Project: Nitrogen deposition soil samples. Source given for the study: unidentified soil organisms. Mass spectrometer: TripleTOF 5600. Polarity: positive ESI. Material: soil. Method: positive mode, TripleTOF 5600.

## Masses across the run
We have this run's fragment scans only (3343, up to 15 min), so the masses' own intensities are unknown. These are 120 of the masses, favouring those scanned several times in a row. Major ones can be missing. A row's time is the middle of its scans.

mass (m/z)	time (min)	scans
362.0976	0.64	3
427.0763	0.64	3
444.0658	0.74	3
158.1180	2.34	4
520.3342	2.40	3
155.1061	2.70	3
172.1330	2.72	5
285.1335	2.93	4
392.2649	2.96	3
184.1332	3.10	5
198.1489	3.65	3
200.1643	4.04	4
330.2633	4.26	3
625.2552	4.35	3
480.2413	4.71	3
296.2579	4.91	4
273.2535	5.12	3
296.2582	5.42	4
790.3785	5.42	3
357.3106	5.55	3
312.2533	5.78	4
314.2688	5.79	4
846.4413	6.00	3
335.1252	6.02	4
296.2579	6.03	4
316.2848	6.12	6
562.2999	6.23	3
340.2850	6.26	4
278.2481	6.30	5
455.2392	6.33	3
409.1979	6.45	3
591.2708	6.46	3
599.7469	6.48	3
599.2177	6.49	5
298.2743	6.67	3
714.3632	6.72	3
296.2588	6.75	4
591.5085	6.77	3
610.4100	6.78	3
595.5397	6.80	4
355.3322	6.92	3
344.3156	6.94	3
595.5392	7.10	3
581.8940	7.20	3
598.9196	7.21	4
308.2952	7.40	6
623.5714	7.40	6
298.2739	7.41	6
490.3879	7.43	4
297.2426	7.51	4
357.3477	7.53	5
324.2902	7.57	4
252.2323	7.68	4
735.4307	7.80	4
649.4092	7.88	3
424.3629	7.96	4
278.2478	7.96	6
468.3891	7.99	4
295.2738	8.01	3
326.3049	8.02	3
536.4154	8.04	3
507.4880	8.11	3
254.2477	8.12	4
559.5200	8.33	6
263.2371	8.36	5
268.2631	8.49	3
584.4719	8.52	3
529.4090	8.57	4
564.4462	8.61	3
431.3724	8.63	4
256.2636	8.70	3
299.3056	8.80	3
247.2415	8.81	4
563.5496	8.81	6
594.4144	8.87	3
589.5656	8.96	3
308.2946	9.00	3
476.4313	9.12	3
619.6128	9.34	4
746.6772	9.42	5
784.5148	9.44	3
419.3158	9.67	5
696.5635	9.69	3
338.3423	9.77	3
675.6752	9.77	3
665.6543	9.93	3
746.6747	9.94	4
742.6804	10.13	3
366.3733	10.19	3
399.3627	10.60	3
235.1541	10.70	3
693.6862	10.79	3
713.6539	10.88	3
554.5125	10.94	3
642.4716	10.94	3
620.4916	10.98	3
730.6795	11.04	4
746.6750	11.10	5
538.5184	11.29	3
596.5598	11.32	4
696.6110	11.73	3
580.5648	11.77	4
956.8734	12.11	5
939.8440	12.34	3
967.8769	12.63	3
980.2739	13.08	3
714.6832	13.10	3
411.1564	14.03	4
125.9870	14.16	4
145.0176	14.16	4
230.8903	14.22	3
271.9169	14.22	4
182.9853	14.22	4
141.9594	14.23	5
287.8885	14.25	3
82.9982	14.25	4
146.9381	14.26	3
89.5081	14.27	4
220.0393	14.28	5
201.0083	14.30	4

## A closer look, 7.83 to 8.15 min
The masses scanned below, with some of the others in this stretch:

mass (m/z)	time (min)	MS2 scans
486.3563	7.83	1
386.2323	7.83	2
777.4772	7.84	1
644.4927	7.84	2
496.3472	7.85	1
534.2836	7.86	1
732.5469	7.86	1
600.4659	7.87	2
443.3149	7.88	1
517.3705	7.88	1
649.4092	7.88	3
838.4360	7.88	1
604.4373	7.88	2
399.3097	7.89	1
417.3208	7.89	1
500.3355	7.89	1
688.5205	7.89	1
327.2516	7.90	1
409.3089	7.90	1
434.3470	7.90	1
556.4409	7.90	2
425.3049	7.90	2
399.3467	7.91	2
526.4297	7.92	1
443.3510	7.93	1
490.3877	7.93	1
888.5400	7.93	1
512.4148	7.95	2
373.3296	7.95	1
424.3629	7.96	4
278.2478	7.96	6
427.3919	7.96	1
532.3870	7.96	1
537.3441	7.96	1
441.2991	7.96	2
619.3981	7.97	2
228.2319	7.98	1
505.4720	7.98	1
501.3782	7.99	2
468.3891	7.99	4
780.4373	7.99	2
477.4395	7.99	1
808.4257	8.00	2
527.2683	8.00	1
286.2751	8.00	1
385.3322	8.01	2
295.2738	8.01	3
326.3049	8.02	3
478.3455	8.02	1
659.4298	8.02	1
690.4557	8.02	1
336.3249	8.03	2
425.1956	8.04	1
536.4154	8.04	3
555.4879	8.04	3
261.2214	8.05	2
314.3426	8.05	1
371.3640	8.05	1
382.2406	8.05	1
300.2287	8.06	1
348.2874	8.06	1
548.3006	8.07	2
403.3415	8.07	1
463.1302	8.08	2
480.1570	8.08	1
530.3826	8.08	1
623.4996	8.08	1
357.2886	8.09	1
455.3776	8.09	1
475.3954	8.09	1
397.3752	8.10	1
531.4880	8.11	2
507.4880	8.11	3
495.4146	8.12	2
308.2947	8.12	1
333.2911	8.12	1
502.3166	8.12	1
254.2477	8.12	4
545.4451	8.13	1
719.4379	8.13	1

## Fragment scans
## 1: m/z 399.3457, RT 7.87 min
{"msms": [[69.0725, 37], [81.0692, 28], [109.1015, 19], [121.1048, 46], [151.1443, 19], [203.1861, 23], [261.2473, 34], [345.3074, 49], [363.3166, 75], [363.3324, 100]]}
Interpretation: Fragments with one fitting formula: 109.1015 C8H13+.

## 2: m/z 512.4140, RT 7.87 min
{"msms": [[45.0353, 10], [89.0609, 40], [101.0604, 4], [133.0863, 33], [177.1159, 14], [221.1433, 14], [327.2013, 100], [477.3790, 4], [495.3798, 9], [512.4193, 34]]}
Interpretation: Ion C26H58NO8+, likely [M+NH4]+ of C26H54O8; structure open. (p = 0.93). Class: Organooxygen compounds.
Fragment ions:
89.0609 C4H9O2+
101.0604 C5H9O2+
133.0863 C6H13O3+
177.1159 C11H15NO+•
327.2013 C14H31O8+ (C12H27N lost)
512.4193 precursor
Chance of each structure for C26H54O8 [M+NH4]+:
Dodecylheptaglycol, CCCCCCCCCCCCOCCOCCOCCOCCOCCOCCOCCO (18%)
CCCCCCCCCCC(C)OCCOCCOCCOCCOCCOCCOCCO (in silico) (7%)
CCCCCCCC(CCCC)OCCOCCOCCOCCOCCOCCOCCO (6%)
something else (69%)

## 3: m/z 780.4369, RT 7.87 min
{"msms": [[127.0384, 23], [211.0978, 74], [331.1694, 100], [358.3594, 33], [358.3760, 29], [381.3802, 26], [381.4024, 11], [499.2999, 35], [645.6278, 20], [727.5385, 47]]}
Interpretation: Tentative composition C37H66NO16+. (p = 0.63). Class: Saccharolipids.
Fragment ions:
127.0384 C6H7O3+
211.0978 C11H15O4+
331.1694 C23H23O2+
358.3594 C26H46+•

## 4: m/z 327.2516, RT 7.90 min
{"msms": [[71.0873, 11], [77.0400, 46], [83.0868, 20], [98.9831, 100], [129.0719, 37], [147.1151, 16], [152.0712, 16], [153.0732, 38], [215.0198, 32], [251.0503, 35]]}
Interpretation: Tentative composition C19H35O4+. This scan alone may not settle the call. Some main peaks are unassigned, so the spectrum may be mixed.

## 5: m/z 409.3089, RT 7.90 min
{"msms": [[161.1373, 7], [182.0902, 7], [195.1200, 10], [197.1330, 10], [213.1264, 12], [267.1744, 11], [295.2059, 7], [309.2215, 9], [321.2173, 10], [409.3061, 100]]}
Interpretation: Tentative composition C23H41N2O4+. This scan alone may not settle the call.

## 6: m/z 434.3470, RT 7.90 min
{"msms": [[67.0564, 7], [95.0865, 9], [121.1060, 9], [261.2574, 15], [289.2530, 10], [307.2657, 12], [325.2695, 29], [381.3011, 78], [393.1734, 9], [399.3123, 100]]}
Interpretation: Ion C23H48NO6+, likely [M+NH4]+ of C23H44O6; structure open. This scan alone may not settle the call. (p = 0.92).
Fragment ions:
95.0865 C7H11+
289.2530 C20H33O+
381.3011 C23H41O4+ (2 H2O + NH3 lost)
399.3123 C23H43O5+ (H2O + NH3 lost)

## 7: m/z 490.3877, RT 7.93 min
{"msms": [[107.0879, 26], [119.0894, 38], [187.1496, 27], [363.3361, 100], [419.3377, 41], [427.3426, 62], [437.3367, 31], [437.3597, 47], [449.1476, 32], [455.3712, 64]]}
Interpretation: Tentative composition C30H52NO4+. This scan alone may not settle the call.

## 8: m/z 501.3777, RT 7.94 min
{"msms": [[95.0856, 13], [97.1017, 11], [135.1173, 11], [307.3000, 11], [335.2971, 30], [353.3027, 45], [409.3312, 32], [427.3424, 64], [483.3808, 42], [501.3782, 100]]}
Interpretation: Fragments with one fitting formula: 135.1173 C10H15+, 97.1017 C7H13+, 95.0856 C7H11+.

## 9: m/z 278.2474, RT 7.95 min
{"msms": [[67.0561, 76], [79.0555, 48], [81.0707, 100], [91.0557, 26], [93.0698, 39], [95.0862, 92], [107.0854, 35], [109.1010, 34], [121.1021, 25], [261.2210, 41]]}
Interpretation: Composition C18H32NO+; not identified further. (p = 0.98).
Fragment ions:
81.0707 C6H9+ (C12H23NO lost)
93.0698 C7H9+ (C11H23NO lost)
95.0862 C7H11+ (C11H21NO lost)
107.0854 C8H11+ (C10H21NO lost)
109.1010 C8H13+ (C10H19NO lost)
121.1021 C9H13+ (C9H19NO lost)
261.2210 C18H29O+ (NH3 lost)

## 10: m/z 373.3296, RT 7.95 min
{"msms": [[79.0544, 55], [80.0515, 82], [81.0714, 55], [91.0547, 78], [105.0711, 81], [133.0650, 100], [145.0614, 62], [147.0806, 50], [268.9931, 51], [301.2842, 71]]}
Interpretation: Fragments with one fitting formula: 91.0547 C7H7+, 79.0544 C6H7+.

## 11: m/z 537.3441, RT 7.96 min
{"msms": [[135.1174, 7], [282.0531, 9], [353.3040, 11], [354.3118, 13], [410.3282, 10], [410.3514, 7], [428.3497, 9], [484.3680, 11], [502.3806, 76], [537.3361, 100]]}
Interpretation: Fragments with one fitting formula: 135.1174 C10H15+.

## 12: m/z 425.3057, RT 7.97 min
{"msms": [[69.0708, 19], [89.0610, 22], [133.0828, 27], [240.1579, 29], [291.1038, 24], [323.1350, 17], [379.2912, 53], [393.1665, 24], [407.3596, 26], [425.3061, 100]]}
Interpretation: Fragments with one fitting formula: 69.0708 C5H9+.

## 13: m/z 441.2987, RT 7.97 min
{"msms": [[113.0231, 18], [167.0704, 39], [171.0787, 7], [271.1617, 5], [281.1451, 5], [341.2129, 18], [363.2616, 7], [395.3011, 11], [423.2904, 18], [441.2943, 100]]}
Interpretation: Neutral losses: H2O to 423.2904. Fragments with one fitting formula: 113.0231 C5H5O3+.

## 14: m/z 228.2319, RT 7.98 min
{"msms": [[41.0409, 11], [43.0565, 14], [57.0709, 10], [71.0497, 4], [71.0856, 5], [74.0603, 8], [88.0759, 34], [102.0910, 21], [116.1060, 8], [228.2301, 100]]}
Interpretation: Fragments with one fitting formula: 88.0759 C4H10NO+, 74.0603 C3H8NO+, 71.0856 C5H11+, 71.0497 C4H7O+, 57.0709 C4H9+.

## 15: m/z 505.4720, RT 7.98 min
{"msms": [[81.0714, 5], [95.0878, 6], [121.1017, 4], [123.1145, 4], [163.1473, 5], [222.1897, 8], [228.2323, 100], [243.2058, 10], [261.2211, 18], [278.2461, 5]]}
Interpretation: Tentative composition C32H61N2O2+. (p = 0.68).
Fragment ions:
121.1017 C9H13+
163.1473 C12H19+
228.2323 C14H30NO+
243.2058 C13H27N2O2+
261.2211 C18H29O+
Chance of each structure for C32H57NO2 [M+NH4]+:
CCC=CCC=CCC=CCCCCCCCC(=O)NC(=O)CCCCCCCCCCCCC (in silico) (20%)
something else (80%)

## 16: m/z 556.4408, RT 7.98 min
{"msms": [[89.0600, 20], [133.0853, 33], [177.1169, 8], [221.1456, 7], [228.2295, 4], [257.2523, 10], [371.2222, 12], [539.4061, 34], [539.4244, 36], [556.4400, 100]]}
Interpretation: Composition C28H62NO9+; not identified further. This scan alone may not settle the call.

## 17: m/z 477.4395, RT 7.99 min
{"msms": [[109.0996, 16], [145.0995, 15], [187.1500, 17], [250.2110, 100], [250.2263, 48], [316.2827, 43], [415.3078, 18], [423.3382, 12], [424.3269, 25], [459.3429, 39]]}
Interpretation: Composition C28H58N2NaO2+; not identified further. This ion alone may not settle the call.

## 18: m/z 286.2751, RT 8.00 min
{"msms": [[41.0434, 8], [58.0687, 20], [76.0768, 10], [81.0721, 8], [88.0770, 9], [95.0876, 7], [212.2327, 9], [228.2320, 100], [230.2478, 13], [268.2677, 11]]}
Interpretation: Ion C17H36NO2+, likely [M+H]+ of C17H35NO2; structure open. (p = 0.88).
Fragment ions:
76.0768 C3H10NO+
228.2320 C14H30NO+ (C3H6O lost)
230.2478 C14H32NO+ (C3H4O lost)
Chance of each structure for C17H35NO2 [M+H]+:
N-(3-hydroxypropyl)tetradecanamide, CCCCCCCCCCCCCC(=O)NCCCO (15%)
N-(2-hydroxypropyl)tetradecanamide, CCCCCCCCCCCCCC(=O)NCC(C)O (8%)
something else (77%)

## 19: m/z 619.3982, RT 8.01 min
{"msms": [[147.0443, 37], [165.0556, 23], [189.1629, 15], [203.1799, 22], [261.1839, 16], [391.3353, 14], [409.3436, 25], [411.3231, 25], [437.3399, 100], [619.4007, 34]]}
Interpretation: Tentatively 3-O-cis-Coumaroylmaslinic acid, CC1(C)CCC2(C(=O)O)CCC3(C)C(=CCC4C5(C)CC(O)C(OC(=O)C=Cc6ccc(O)cc6)C(C)(C)C5CCC43C)C2C1 or a related isomer (C39H54O6, [M+H]+). (p = 0.52). Class: Prenol lipids.
Fragment ions:
147.0443 C9H7O2+
165.0556 C9H9O3+
189.1629 C14H21+
203.1799 C15H23+
261.1839 C17H25O2+
391.3353 C29H43+
437.3399 C30H45O2+ (C9H10O4 lost)
619.4007 precursor
Chance of each structure for C39H54O6 [M+H]+:
3-O-cis-Coumaroylmaslinic acid, CC1(C)CCC2(C(=O)O)CCC3(C)C(=CCC4C5(C)CC(O)C(OC(=O)C=Cc6ccc(O)cc6)C(C)(C)C5CCC43C)C2C1 (17%)
CC1CCC2(C(=O)O)CCC3(C)C(=CCC4C5(C)CC(O)C(OC(=O)C=Cc6ccc(O)cc6)C(C)(C)C5CCC43C)C2C1C (9%)
something else (74%)

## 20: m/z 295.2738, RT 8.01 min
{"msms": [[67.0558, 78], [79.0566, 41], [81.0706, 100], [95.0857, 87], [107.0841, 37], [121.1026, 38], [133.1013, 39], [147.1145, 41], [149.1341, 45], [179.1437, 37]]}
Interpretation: Tentative composition C18H35N2O+. This ion alone may not settle the call.

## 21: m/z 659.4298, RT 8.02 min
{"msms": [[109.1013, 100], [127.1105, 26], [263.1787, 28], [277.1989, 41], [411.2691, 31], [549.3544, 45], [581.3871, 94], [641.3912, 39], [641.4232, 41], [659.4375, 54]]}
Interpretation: Fragments with one fitting formula: 109.1013 C8H13+.

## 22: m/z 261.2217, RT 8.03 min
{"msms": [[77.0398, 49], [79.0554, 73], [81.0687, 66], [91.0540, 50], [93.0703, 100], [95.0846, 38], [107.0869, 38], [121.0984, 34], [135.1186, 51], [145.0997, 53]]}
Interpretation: Composition C18H29O+; not identified further. This scan alone may not settle the call.

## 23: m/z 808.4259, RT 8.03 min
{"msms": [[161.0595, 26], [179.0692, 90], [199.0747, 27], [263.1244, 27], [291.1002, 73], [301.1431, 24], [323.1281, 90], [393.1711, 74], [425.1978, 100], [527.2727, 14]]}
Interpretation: Ion C45H62NO12+, likely [M+NH4]+ of C45H58O12; structure open. (p = 0.79).
Fragment ions:
161.0595 C10H9O2+
179.0692 C10H11O3+
199.0747 C13H11O2+
291.1002 C19H15O3+
301.1431 C18H21O4+
323.1281 C20H19O4+
393.1711 C24H25O5+
425.1978 C25H29O6+
527.2727 C26H41NO10+•
Chance of each structure for C45H58O12 [M+NH4]+:
COc1cc(C(Oc2ccc(C=CCOC(=O)CC(C)C)cc2OC)C(COC(=O)CC(C)C)Oc2ccc(C=CCOC(=O)CC(C)C)cc2OC)ccc1O (in silico) (19%)
something else (81%)

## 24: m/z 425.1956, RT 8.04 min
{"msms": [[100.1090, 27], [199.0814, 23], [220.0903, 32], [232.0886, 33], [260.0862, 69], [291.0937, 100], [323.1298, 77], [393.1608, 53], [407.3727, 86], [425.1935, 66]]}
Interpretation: No confident match or formula.

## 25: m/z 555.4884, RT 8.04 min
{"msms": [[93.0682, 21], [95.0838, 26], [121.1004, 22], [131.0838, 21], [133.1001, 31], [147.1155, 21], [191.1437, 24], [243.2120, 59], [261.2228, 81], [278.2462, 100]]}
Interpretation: Tentative composition C36H63N2O2+. This scan alone may not settle the call.

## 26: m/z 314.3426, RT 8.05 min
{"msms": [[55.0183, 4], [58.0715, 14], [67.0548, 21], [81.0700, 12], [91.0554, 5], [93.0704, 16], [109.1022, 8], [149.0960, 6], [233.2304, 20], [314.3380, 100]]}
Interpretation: Fragments with one fitting formula: 109.1022 C8H13+, 93.0704 C7H9+, 91.0554 C7H7+, 81.0700 C6H9+, 67.0548 C5H7+, 55.0183 C3H3O+.

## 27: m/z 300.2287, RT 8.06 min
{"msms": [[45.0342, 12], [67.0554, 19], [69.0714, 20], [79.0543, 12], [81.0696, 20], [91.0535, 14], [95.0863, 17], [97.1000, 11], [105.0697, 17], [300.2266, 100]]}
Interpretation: Fragments with one fitting formula: 105.0697 C8H9+, 95.0863 C7H11+, 81.0696 C6H9+, 79.0543 C6H7+, 67.0554 C5H7+, 45.0342 C2H5O+.

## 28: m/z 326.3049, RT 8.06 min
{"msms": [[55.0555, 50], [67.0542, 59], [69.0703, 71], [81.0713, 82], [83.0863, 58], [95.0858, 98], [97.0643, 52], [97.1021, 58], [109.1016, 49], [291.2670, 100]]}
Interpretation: Composition C20H40NO2+; not identified further. (p = 1.00).
Fragment ions:
67.0542 C5H7+
69.0703 C5H9+
83.0863 C6H11+
95.0858 C7H11+
97.0643 C6H9O+
97.1021 C7H13+
109.1016 C8H13+
291.2670 C20H35O+ (H2O + NH3 lost)

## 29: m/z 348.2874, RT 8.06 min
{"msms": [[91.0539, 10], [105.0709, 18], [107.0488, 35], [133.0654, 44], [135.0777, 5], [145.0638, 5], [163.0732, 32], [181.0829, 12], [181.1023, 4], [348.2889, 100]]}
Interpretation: Composition C20H39NNaO2+; not identified further. This ion alone may not settle the call. (p = 0.98).
Fragment ions:
91.0539 C7H7+
105.0709 C8H9+
107.0488 C7H7O+
135.0777 C7H12NaO+
163.0732 C8H12NaO2+ (C12H27N lost)
348.2889 precursor

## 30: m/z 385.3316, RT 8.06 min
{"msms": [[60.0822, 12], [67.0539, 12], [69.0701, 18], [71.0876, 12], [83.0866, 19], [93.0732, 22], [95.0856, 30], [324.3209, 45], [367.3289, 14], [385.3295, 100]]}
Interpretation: Tentative composition C23H45O4+. This scan alone may not settle the call.

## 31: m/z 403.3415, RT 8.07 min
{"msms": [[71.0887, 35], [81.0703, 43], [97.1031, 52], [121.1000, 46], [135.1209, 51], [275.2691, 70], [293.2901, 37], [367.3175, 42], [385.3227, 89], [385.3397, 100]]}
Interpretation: Tentative composition C23H47O5+. This scan alone may not settle the call. Some main peaks are unassigned, so the spectrum may be mixed.

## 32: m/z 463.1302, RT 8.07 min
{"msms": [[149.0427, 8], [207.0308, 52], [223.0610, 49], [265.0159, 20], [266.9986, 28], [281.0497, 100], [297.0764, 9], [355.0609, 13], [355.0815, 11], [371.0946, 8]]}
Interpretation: Reads as siloxane background ion. (p = 0.95)

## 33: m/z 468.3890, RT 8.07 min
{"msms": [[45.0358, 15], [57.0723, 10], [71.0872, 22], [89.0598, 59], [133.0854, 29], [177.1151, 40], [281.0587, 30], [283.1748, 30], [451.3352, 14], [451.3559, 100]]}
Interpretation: Tentative composition C24H54NO7+.

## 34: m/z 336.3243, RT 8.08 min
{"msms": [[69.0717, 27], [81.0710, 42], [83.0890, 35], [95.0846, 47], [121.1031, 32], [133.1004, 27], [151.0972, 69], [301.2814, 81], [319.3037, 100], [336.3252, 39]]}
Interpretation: Tentative composition C22H42NO+. Some main peaks are unassigned, so the spectrum may be mixed.

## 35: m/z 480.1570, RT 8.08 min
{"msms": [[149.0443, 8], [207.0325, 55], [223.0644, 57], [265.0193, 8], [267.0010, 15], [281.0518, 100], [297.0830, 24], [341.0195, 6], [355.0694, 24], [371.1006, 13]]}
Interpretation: No annotation.

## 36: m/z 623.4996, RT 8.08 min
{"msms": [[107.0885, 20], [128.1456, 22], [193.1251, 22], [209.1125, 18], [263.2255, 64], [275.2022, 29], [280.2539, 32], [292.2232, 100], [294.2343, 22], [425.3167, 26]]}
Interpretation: Not annotated.

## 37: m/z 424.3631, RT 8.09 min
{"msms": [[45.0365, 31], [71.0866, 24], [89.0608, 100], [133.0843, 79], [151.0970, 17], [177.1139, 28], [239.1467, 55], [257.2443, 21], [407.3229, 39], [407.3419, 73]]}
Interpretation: Composition C22H50NO6+; not identified further. This scan alone may not settle the call.

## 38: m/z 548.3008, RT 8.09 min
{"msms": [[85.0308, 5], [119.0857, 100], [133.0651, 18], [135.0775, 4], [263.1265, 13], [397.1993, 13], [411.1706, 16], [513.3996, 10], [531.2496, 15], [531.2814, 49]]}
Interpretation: Ion C33H42NO6+, likely [M+NH4]+ of C33H38O6; structure open. (p = 0.85).
Fragment ions:
119.0857 C9H11+
133.0651 C9H9O+
263.1265 C15H19O4+
397.1993 C24H29O5+ (C9H13NO lost)
411.1706 C23H25NO6+•

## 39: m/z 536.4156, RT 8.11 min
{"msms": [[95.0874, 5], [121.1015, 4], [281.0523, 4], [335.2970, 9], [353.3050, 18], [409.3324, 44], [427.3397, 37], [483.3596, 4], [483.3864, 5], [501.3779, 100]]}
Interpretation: Ion C28H58NO8+, likely [M+NH4]+ of C28H54O8; structure open. (p = 0.97).
Fragment ions:
409.3324 C25H45O4+
427.3397 C25H47O5+
501.3779 C28H53O7+ (H2O + NH3 lost)
Chance of each structure for C28H54O8 [M+NH4]+:
O=C(CCCCCCCCCCCCCCCCCCCCC(=O)OCC(O)CO)OCC(O)CO (in silico) (15%)
O=C(CCCCCCCCCCCCCCCCCCCCC(=O)OC(CO)CO)OC(CO)CO (in silico) (5%)
CC(C)CCCCCCCCCCCCCCCC(CC(=O)OCC(O)CO)C(=O)OCC(O)CO (5%)
something else (75%)

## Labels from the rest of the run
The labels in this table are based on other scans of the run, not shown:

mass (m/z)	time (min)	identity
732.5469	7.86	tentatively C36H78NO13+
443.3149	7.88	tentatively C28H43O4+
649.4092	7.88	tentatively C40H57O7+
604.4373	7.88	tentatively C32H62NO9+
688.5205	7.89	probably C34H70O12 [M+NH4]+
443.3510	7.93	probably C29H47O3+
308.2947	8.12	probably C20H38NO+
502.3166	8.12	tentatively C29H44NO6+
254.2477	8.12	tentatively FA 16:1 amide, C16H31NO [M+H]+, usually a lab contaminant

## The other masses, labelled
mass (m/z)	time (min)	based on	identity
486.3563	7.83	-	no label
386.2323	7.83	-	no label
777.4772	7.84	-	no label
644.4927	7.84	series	probably a PEG-type polymer or detergent, one of a series 44.026 Da apart in neutral mass
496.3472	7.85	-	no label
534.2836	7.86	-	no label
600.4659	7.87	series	probably a PEG-type polymer or detergent, one of a series 44.026 Da apart in neutral mass
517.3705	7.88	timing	probably [M+Na]+ of the molecule that gives 512.4148 (C26H54O8), in a PEG-type series, so probably a contaminant
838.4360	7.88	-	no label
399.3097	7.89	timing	probably [M+H-H2O]+ of the molecule that gives 434.3470 (C23H44O6)
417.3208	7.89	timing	probably [M+H]+ of the molecule that gives 434.3470 (C23H44O6)
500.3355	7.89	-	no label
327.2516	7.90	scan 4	tentatively C19H35O4+ (the spectrum may be mixed)
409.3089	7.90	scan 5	tentatively C23H41N2O4+
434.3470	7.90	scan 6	probably C23H44O6 [M+NH4]+
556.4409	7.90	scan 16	probably C28H62NO9+, in a PEG-type series, so probably a contaminant
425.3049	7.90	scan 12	no label
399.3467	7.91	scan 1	no label
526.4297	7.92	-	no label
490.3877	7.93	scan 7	tentatively C30H52NO4+
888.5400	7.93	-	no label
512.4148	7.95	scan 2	probably C26H54O8 [M+NH4]+, in a PEG-type series, so probably a contaminant
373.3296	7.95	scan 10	no label
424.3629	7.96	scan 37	probably C22H50NO6+, in a PEG-type series, so probably a contaminant
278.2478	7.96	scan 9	C18H32NO+
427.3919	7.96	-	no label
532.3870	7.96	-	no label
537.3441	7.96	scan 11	no label
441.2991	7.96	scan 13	no label
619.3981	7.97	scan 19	tentatively 3-O-cis-Coumaroylmaslinic acid or an isomer, C39H54O6 [M+H]+
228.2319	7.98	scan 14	no label
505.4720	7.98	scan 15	tentatively C32H61N2O2+
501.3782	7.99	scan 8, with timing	probably [M+H-H2O]+ of the molecule that gives 536.4154 (C28H54O8)
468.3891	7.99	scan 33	tentatively C24H54NO7+, in a PEG-type series, so probably a contaminant
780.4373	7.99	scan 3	tentatively C37H66NO16+
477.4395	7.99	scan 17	probably C28H58N2NaO2+
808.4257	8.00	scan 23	probably C45H58O12 [M+NH4]+
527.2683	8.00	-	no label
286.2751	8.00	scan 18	probably C17H35NO2 [M+H]+
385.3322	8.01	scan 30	tentatively C23H45O4+
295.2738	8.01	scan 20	tentatively C18H35N2O+
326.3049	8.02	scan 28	C20H40NO2+
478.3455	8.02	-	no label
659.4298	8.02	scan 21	no label
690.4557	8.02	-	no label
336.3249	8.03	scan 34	tentatively C22H42NO+ (the spectrum may be mixed)
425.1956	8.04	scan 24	no label
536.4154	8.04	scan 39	probably C28H54O8 [M+NH4]+
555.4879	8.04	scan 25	tentatively C36H63N2O2+
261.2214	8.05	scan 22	probably C18H29O+
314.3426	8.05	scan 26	no label
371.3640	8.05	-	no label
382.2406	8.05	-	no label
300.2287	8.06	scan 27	no label
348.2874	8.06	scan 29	probably C20H39NNaO2+
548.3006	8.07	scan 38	probably C33H38O6 [M+NH4]+
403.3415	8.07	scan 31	tentatively C23H47O5+ (the spectrum may be mixed)
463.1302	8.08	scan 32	probably a siloxane background ion
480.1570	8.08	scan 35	no label
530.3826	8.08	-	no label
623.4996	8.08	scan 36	no label
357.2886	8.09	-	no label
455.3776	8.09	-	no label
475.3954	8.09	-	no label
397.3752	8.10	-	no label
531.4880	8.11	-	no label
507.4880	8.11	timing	probably [2M+H]+ of the molecule that gives 254.2477 (tentatively FA 16:1 amide), usually a lab contaminant
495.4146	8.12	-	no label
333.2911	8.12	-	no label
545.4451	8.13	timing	probably [2M+K]+ of the molecule that gives 254.2477 (tentatively FA 16:1 amide), usually a lab contaminant
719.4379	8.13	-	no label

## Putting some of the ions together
- At 7.90 min, 3 masses probably come from one molecule, C23H44O6: 434.3470 [M+NH4]+, 417.3208 [M+H]+ and 399.3097 [M+H-H2O]+.
- At 7.95 min, 2 masses probably come from one molecule, C26H54O8, in a PEG-type series, so probably a contaminant: 512.4148 [M+NH4]+ and 517.3705 [M+Na]+.
- At 8.04 min, 2 masses probably come from one molecule, C28H54O8: 536.4154 [M+NH4]+ and 501.3782 [M+H-H2O]+.
- At 8.12 min, 3 masses probably come from one molecule, tentatively FA 16:1 amide (C16H31NO), usually a lab contaminant: 254.2477 [M+H]+, 507.4880 [2M+H]+ and 545.4451 [2M+K]+.